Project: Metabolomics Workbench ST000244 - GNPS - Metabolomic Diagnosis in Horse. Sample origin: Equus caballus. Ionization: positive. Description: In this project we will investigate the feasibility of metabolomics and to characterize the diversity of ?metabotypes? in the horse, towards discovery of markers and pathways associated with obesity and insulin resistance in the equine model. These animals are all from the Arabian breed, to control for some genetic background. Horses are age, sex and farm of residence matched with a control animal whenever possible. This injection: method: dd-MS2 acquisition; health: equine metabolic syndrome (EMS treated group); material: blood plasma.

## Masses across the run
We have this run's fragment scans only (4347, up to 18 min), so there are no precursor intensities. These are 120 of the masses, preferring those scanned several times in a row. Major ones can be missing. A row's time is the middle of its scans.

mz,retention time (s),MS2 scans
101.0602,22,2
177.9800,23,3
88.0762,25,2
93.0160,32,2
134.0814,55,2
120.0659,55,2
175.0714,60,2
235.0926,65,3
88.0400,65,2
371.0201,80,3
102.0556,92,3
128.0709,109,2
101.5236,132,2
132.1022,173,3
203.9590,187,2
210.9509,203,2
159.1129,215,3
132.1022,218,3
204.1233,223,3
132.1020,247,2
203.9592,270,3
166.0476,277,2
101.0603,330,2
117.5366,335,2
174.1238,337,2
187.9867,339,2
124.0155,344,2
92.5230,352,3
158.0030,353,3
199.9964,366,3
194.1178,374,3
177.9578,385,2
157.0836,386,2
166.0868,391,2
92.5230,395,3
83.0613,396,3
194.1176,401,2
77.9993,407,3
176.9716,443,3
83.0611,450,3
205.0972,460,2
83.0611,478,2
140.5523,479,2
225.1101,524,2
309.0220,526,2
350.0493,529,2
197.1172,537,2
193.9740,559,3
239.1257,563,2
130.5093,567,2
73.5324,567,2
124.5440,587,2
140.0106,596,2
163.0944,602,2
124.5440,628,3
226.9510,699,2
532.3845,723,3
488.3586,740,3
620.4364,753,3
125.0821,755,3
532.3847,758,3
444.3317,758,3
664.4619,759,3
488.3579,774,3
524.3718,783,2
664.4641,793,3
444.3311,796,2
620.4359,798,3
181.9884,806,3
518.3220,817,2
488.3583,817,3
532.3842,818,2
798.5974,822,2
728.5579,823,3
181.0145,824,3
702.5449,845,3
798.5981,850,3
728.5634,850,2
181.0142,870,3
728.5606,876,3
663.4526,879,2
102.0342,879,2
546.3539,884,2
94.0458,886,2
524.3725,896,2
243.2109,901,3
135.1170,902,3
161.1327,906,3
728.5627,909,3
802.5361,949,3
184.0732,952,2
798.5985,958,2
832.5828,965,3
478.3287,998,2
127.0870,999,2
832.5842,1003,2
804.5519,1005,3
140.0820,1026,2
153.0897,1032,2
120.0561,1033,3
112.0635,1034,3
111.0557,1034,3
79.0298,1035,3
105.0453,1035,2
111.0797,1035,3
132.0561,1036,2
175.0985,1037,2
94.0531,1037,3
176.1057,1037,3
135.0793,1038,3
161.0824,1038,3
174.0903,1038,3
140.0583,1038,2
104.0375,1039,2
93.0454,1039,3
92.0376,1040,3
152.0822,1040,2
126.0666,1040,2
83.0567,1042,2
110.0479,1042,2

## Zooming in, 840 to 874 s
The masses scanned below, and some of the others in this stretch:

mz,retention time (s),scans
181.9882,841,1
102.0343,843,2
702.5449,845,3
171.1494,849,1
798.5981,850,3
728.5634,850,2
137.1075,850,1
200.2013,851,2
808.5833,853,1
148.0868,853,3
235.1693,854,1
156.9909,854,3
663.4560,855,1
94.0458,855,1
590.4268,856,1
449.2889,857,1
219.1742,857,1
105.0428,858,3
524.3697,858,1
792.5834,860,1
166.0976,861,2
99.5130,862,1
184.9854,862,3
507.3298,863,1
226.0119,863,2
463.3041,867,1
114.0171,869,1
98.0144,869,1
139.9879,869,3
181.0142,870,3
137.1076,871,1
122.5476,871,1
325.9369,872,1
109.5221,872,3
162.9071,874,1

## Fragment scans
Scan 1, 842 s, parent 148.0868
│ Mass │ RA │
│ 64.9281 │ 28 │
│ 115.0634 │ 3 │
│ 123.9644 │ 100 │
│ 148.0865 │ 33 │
Ion formula C8H10N3+; adduct and structure open. This ion alone may not settle the call. Some main peaks are unassigned, so the spectrum may be mixed.

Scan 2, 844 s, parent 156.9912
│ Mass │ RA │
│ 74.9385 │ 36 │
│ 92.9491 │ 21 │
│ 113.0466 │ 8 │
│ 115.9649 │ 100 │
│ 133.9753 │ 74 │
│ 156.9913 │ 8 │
Likely inorganic or metal-containing ion.

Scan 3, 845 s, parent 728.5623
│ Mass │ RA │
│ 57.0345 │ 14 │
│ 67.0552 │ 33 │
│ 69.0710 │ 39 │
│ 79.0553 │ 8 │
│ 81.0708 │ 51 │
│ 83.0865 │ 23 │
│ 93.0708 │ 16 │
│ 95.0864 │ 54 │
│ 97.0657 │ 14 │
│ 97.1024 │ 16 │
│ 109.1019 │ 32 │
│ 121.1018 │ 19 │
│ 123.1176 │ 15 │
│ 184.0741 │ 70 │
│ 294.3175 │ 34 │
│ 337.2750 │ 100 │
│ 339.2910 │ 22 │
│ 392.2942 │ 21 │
Tentative composition C41H79NO7P+. Likely class: Glycerophospholipids. A better scan would help confirm this.
Annotated peaks: 339.2910 C21H39O3+; 337.2750 C21H37O3+; 294.3175 C20H40N+; 184.0741 C5H15NO4P+; 123.1176 C9H15+; 121.1018 C9H13+; 109.1019 C8H13+; 97.1024 C7H13+; 97.0657 C6H9O+; 95.0864 C7H11+; 93.0708 C7H9+; 83.0865 C6H11+; 81.0708 C6H9+; 79.0553 C6H7+; 69.0710 C5H9+; 67.0552 C5H7+; 57.0345 C3H5O+

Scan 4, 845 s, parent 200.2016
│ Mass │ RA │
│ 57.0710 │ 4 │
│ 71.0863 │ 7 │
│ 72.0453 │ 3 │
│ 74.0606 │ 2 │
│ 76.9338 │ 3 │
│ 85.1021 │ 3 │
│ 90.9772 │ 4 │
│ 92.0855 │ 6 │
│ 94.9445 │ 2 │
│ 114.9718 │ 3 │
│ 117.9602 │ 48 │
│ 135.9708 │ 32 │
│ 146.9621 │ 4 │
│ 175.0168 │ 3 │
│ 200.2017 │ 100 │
Ion formula C12H26NO+; adduct and structure open.

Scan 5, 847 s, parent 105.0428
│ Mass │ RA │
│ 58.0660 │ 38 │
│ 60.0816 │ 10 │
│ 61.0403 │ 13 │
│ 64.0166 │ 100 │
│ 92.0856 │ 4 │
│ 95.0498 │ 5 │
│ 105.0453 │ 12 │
No annotation.

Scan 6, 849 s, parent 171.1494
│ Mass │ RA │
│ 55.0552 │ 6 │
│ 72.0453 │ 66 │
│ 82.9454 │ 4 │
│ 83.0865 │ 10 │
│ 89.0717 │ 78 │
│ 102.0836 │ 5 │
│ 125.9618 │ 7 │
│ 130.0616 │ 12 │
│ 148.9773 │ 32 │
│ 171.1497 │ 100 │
Tentatively 3-Cyclohexyl-1,1-dimethylurea, CN(C)C(=O)NC1CCCCC1 (C9H18N2O, [M+H]+).
Chance of each structure for C9H18N2O [M+H]+: 3-Cyclohexyl-1,1-dimethylurea, CN(C)C(=O)NC1CCCCC1, p=0.54; other, p=0.46
Annotated peaks: 171.1497 C9H19N2O+ (precursor); 89.0717 C3H9N2O+; 83.0865 C6H11+; 72.0453 C3H6NO+; 55.0552 C4H7+

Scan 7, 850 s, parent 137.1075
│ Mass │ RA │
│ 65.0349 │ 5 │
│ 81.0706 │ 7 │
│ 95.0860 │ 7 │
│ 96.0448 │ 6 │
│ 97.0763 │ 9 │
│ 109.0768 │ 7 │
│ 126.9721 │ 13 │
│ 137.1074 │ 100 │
C8H13N2+; most likely C8H12N2 as [M+H]+. No structure assigned.
Chance of each structure for C8H12N2 [M+H]+: 2-ethyl-3,5-dimethylpyrazine, CCc1ncc(C)nc1C, p=0.06; 2,3,5,6-Tetramethylpyrazine, Cc1nc(C)c(C)nc1C, p=0.05; other, p=0.89
Annotated peaks: 137.1074 C8H13N2+ (precursor); 109.0768 C6H9N2+; 97.0763 C5H9N2+; 95.0860 C7H11+; 81.0706 C6H9+

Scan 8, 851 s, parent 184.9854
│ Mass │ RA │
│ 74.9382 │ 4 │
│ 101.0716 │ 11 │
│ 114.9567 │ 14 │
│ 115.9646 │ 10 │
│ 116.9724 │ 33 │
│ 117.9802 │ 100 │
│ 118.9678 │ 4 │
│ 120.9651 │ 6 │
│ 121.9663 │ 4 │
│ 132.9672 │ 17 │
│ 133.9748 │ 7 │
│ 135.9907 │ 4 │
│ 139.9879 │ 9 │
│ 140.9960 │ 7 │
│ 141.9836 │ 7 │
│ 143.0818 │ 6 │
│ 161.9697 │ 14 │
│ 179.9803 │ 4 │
Likely inorganic or metal-containing ion.

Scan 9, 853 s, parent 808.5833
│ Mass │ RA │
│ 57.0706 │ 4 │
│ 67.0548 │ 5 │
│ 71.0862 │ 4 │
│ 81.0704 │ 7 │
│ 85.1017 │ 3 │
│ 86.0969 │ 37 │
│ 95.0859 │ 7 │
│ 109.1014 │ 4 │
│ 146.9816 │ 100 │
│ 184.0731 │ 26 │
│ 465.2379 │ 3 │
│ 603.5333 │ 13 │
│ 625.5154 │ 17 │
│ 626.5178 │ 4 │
Tentative composition C44H84NNaO8P+. Likely class: Glycerophospholipids.
Annotated peaks: 146.9816 C2H5NaO4P+; 109.1014 C8H13+; 95.0859 C7H11+; 86.0969 C5H12N+; 81.0704 C6H9+; 67.0548 C5H7+

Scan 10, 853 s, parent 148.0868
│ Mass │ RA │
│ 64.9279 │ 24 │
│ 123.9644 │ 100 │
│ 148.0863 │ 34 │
Ion formula C8H10N3+; adduct and structure open. This ion alone may not settle the call. Some main peaks are unassigned, so the spectrum may be mixed.

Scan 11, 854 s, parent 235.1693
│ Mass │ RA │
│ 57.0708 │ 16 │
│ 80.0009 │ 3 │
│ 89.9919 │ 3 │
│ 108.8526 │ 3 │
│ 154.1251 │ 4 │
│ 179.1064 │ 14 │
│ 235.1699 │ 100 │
[M+H]+ of C15H22O2; a weak lead is 3,5-Ditert-butyl-4-hydroxybenzaldehyde, CC(C)(C)c1cc(C=O)cc(C(C)(C)C)c1O or something close to it.
Chance of each structure for C15H22O2 [M+H]+: 3,5-Ditert-butyl-4-hydroxybenzaldehyde, CC(C)(C)c1cc(C=O)cc(C(C)(C)C)c1O, p=0.49; 3,5-Di-tert-butylsalicylaldehyde, CC(C)(C)c1cc(C=O)c(O)c(C(C)(C)C)c1, p=0.08; other, p=0.43
Annotated peaks: 235.1699 C15H23O2+ (precursor); 179.1064 C11H15O2+; 57.0708 C4H9+

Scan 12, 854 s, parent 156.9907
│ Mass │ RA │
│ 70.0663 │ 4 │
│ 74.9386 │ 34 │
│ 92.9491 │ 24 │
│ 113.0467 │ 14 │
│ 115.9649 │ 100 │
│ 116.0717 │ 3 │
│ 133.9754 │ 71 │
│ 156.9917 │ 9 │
Likely inorganic or metal-containing ion.

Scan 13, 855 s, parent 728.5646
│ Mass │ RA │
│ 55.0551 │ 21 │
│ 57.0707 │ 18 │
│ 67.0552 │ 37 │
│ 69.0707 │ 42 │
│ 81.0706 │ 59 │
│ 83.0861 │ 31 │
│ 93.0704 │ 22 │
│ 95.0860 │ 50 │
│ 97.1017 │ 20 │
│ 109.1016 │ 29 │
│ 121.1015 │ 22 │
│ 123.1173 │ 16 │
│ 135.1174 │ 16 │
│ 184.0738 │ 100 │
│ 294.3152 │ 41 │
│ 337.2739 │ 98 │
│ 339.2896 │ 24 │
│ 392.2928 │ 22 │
C41H79NO7P+; most likely C41H78NO7P as [M+H]+. No structure assigned. A better scan would help confirm this.
Annotated peaks: 392.2928 C20H43NO4P+; 339.2896 C21H39O3+; 337.2739 C21H37O3+; 294.3152 C20H40N+; 184.0738 C5H15NO4P+; 135.1174 C10H15+; 123.1173 C9H15+; 121.1015 C9H13+; 109.1016 C8H13+; 97.1017 C7H13+; 95.0860 C7H11+; 93.0704 C7H9+; 83.0861 C6H11+; 81.0706 C6H9+; 69.0707 C5H9+; 67.0552 C5H7+; 57.0707 C4H9+; 55.0551 C4H7+

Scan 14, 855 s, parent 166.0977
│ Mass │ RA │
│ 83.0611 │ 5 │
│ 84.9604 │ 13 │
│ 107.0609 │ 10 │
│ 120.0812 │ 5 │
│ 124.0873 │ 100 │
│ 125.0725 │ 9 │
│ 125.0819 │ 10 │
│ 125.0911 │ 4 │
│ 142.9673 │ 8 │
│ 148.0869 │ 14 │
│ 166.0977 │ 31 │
C8H12N3O+; most likely C8H11N3O as [M+H]+. No structure assigned.
Chance of each structure for C8H11N3O [M+H]+: N-(2,4-diaminophenyl)acetamide, CC(=O)Nc1ccc(N)cc1N, p=0.08; CC(=O)Nc1cnc(C)nc1C (in silico), p=0.05; N-(2,5-dimethylpyrimidin-4-yl)acetamide, CC(=O)Nc1nc(C)ncc1C (in silico), p=0.03; other, p=0.84
Annotated peaks: 166.0977 C8H12N3O+ (precursor); 148.0869 C8H10N3+; 125.0725 C6H9N2O+; 124.0873 C6H10N3+; 107.0609 C6H7N2+; 83.0611 C4H7N2+

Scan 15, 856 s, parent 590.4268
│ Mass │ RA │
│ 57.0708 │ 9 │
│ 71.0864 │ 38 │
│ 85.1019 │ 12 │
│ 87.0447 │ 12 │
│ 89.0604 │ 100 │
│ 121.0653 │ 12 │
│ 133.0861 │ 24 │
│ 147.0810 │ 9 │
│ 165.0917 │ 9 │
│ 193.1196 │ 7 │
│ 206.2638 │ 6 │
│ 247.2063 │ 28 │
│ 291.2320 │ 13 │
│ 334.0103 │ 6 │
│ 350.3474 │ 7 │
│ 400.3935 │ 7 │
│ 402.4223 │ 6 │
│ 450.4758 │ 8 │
[M+NH4]+ of C31H56O9; a weak lead is CCCCCCCCCc1ccc(OCCOCCOCCOCCOCCOCCOCCOCCO)cc1 or something close to it.
Chance of each structure for C31H56O9 [M+NH4]+: CCCCCCCCCc1ccc(OCCOCCOCCOCCOCCOCCOCCOCCO)cc1, p=0.42; CCCCCCC(C)(C)c1ccc(OCCOCCOCCOCCOCCOCCOCCOCCO)cc1, p=0.07; CCC(C)CCC(CC)c1ccc(OCCOCCOCCOCCOCCOCCOCCOCCO)cc1, p=0.03; other, p=0.48
Annotated peaks: 400.3935 C28H50N+; 291.2320 C19H31O2+; 247.2063 C17H27O+; 165.0917 C10H13O2+; 147.0810 C10H11O+; 121.0653 C8H9O+; 87.0447 C4H7O2+; 85.1019 C6H13+; 71.0864 C5H11+; 57.0708 C4H9+

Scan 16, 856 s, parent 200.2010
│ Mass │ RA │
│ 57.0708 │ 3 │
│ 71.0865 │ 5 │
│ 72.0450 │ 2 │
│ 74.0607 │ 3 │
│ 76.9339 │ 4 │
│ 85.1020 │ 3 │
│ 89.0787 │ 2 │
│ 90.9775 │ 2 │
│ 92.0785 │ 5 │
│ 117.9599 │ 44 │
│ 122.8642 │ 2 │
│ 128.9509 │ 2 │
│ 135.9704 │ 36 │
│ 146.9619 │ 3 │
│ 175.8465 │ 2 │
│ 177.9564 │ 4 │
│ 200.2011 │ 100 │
Ion formula C12H26NO+; adduct and structure open.

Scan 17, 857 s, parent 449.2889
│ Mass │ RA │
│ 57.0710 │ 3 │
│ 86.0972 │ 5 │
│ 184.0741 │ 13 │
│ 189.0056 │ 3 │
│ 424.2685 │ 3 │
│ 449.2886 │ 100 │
Small ions: 86.0972 C5H12N+, 57.0710 C4H9+.

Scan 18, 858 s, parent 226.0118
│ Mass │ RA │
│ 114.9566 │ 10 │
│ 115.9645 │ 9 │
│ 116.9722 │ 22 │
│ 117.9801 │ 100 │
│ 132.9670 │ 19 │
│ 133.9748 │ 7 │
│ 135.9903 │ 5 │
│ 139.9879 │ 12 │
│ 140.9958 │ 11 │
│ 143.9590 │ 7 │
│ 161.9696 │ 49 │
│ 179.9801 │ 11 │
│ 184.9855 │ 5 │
Likely inorganic or metal-containing ion.

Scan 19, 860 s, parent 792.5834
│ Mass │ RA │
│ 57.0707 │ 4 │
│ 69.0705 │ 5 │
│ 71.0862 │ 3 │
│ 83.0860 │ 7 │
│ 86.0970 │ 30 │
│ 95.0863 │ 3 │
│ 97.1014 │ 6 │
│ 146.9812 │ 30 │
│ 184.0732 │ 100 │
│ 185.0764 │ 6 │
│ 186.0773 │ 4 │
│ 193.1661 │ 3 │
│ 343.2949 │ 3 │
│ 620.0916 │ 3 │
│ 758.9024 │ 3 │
Probably PC O-38:6, C46H82NO7P, as [M+H]+.
Annotated peaks: 184.0732 C5H15NO4P+; 97.1014 C7H13+; 86.0970 C5H12N+; 83.0860 C6H11+; 69.0705 C5H9+

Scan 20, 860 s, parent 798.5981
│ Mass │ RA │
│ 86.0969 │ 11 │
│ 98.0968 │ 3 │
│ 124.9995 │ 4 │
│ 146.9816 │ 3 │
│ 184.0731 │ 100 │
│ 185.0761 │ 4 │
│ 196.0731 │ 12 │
Tentative composition C45H85NO8P+.
Annotated peaks: 196.0731 C6H15NO4P+; 184.0731 C5H15NO4P+; 124.9995 C2H6O4P+; 86.0969 C5H12N+

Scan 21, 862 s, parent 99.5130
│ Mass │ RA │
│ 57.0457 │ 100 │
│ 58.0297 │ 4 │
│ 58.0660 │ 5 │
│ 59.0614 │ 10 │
Unknown.

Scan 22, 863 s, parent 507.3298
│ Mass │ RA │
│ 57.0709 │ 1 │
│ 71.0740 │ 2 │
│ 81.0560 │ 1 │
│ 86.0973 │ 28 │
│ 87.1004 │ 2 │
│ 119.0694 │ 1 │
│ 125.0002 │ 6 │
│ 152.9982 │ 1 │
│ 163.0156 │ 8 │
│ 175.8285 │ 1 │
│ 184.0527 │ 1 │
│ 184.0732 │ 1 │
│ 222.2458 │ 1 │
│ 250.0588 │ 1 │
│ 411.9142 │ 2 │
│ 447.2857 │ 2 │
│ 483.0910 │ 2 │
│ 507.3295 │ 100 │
Small ions: 86.0973 C5H12N+, 57.0709 C4H9+.

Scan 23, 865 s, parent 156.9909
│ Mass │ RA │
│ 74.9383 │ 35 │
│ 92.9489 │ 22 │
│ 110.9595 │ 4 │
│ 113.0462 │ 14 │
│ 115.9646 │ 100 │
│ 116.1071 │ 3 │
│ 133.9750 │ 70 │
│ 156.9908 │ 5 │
Likely inorganic or metal-containing ion.

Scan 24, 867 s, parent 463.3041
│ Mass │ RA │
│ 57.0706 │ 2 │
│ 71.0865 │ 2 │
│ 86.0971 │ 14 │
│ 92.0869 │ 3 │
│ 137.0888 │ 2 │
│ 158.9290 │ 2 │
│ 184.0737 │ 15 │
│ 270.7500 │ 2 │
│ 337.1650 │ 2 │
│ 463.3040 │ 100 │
Small ions: 86.0971 C5H12N+, 71.0865 C5H11+, 57.0706 C4H9+.

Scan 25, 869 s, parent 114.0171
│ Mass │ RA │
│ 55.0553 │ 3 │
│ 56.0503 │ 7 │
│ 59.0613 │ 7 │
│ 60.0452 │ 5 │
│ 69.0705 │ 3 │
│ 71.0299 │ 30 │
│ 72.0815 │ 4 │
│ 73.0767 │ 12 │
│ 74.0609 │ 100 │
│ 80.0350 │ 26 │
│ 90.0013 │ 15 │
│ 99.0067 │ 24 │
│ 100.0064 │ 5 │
Unknown.

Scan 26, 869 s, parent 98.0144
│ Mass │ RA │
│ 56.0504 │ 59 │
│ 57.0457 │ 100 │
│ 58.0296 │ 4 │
Not annotated.

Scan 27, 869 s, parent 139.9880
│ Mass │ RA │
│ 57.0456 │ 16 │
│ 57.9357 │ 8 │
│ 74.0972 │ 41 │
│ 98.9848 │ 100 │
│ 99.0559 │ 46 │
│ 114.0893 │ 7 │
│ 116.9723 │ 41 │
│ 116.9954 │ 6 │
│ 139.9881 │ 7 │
Not annotated.

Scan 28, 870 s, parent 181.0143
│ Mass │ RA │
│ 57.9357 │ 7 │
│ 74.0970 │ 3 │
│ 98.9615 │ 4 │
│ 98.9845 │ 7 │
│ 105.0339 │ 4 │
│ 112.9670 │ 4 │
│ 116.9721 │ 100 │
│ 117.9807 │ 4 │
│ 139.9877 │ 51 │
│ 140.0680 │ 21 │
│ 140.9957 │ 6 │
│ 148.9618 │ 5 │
Likely inorganic or metal-containing ion.

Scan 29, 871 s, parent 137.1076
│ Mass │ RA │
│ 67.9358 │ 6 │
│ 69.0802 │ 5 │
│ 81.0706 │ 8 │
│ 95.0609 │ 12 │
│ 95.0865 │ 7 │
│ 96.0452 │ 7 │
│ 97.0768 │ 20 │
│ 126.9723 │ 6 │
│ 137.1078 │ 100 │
C8H13N2+; most likely C8H12N2 as [M+H]+. No structure assigned.
Chance of each structure for C8H12N2 [M+H]+: 3,5-dimethyl-1-prop-2-enylpyrazole, C=CCn1nc(C)cc1C, p=0.11; 4,5-dimethyl-1-prop-1-en-2-ylpyrazole, C=C(C)n1ncc(C)c1C, p=0.06; 2-[(1E,3E)-penta-1,3-dienyl]-4,5-dihydro-1H-imidazole, CC=CC=CC1=NCCN1, p=0.06; other, p=0.77
Annotated peaks: 137.1078 C8H13N2+ (precursor); 97.0768 C5H9N2+; 95.0865 C7H11+; 95.0609 C5H7N2+; 81.0706 C6H9+

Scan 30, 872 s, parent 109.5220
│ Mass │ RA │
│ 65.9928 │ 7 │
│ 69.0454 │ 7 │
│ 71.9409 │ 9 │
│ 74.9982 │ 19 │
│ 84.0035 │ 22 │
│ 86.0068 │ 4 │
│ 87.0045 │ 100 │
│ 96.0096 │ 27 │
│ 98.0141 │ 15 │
No annotation.

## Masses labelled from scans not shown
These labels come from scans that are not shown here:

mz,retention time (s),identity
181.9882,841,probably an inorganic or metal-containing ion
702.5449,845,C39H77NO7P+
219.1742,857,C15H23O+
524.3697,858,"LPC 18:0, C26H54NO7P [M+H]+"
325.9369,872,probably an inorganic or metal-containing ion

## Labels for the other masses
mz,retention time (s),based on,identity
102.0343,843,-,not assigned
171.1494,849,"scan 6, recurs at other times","tentatively 3-Cyclohexyl-1,1-dimethylurea, C9H18N2O [M+H]+ (perhaps background, or a peak's tail)"
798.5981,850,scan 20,tentatively C45H85NO8P+
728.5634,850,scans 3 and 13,probably C41H78NO7P [M+H]+
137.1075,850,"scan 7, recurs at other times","probably C8H12N2 [M+H]+ (perhaps background, or a peak's tail)"
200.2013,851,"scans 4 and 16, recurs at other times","probably C12H26NO+ (perhaps background, or a peak's tail)"
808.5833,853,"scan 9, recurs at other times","tentatively C44H84NNaO8P+ (perhaps background, or a peak's tail)"
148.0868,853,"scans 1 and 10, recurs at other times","probably C8H10N3+ (the spectrum may be mixed) (perhaps background, or a peak's tail)"
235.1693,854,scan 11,"tentatively 3,5-Ditert-butyl-4-hydroxybenzaldehyde or an isomer, C15H22O2 [M+H]+, usually a lab contaminant"
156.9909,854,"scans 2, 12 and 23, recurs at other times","probably an inorganic or metal-containing ion (perhaps background, or a peak's tail)"
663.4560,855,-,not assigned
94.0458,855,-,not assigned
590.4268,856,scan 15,"tentatively CCCCCCCCCc1ccc(OCCOCCOCCOCCOCCOCCOCCOCCO)cc1 or an isomer, C31H56O9 [M+NH4]+, usually a lab contaminant"
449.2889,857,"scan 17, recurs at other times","not assigned (perhaps background, or a peak's tail)"
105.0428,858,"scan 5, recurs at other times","not assigned (perhaps background, or a peak's tail)"
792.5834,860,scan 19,"likely PC O-38:6, C46H82NO7P [M+H]+"
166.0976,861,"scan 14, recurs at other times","probably C8H11N3O [M+H]+ (perhaps background, or a peak's tail)"
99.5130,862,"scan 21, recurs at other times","not assigned (perhaps background, or a peak's tail)"
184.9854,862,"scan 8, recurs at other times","probably an inorganic or metal-containing ion (perhaps background, or a peak's tail)"
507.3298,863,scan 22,not assigned
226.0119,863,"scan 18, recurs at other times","probably an inorganic or metal-containing ion (perhaps background, or a peak's tail)"
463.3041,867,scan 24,not assigned
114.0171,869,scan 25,not assigned
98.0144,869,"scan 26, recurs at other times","not assigned (perhaps background, or a peak's tail)"
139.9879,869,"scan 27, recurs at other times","not assigned (perhaps background, or a peak's tail)"
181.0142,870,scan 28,probably an inorganic or metal-containing ion
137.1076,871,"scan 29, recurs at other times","probably C8H12N2 [M+H]+ (perhaps background, or a peak's tail)"
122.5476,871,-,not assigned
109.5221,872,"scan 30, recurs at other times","not assigned (perhaps background, or a peak's tail)"
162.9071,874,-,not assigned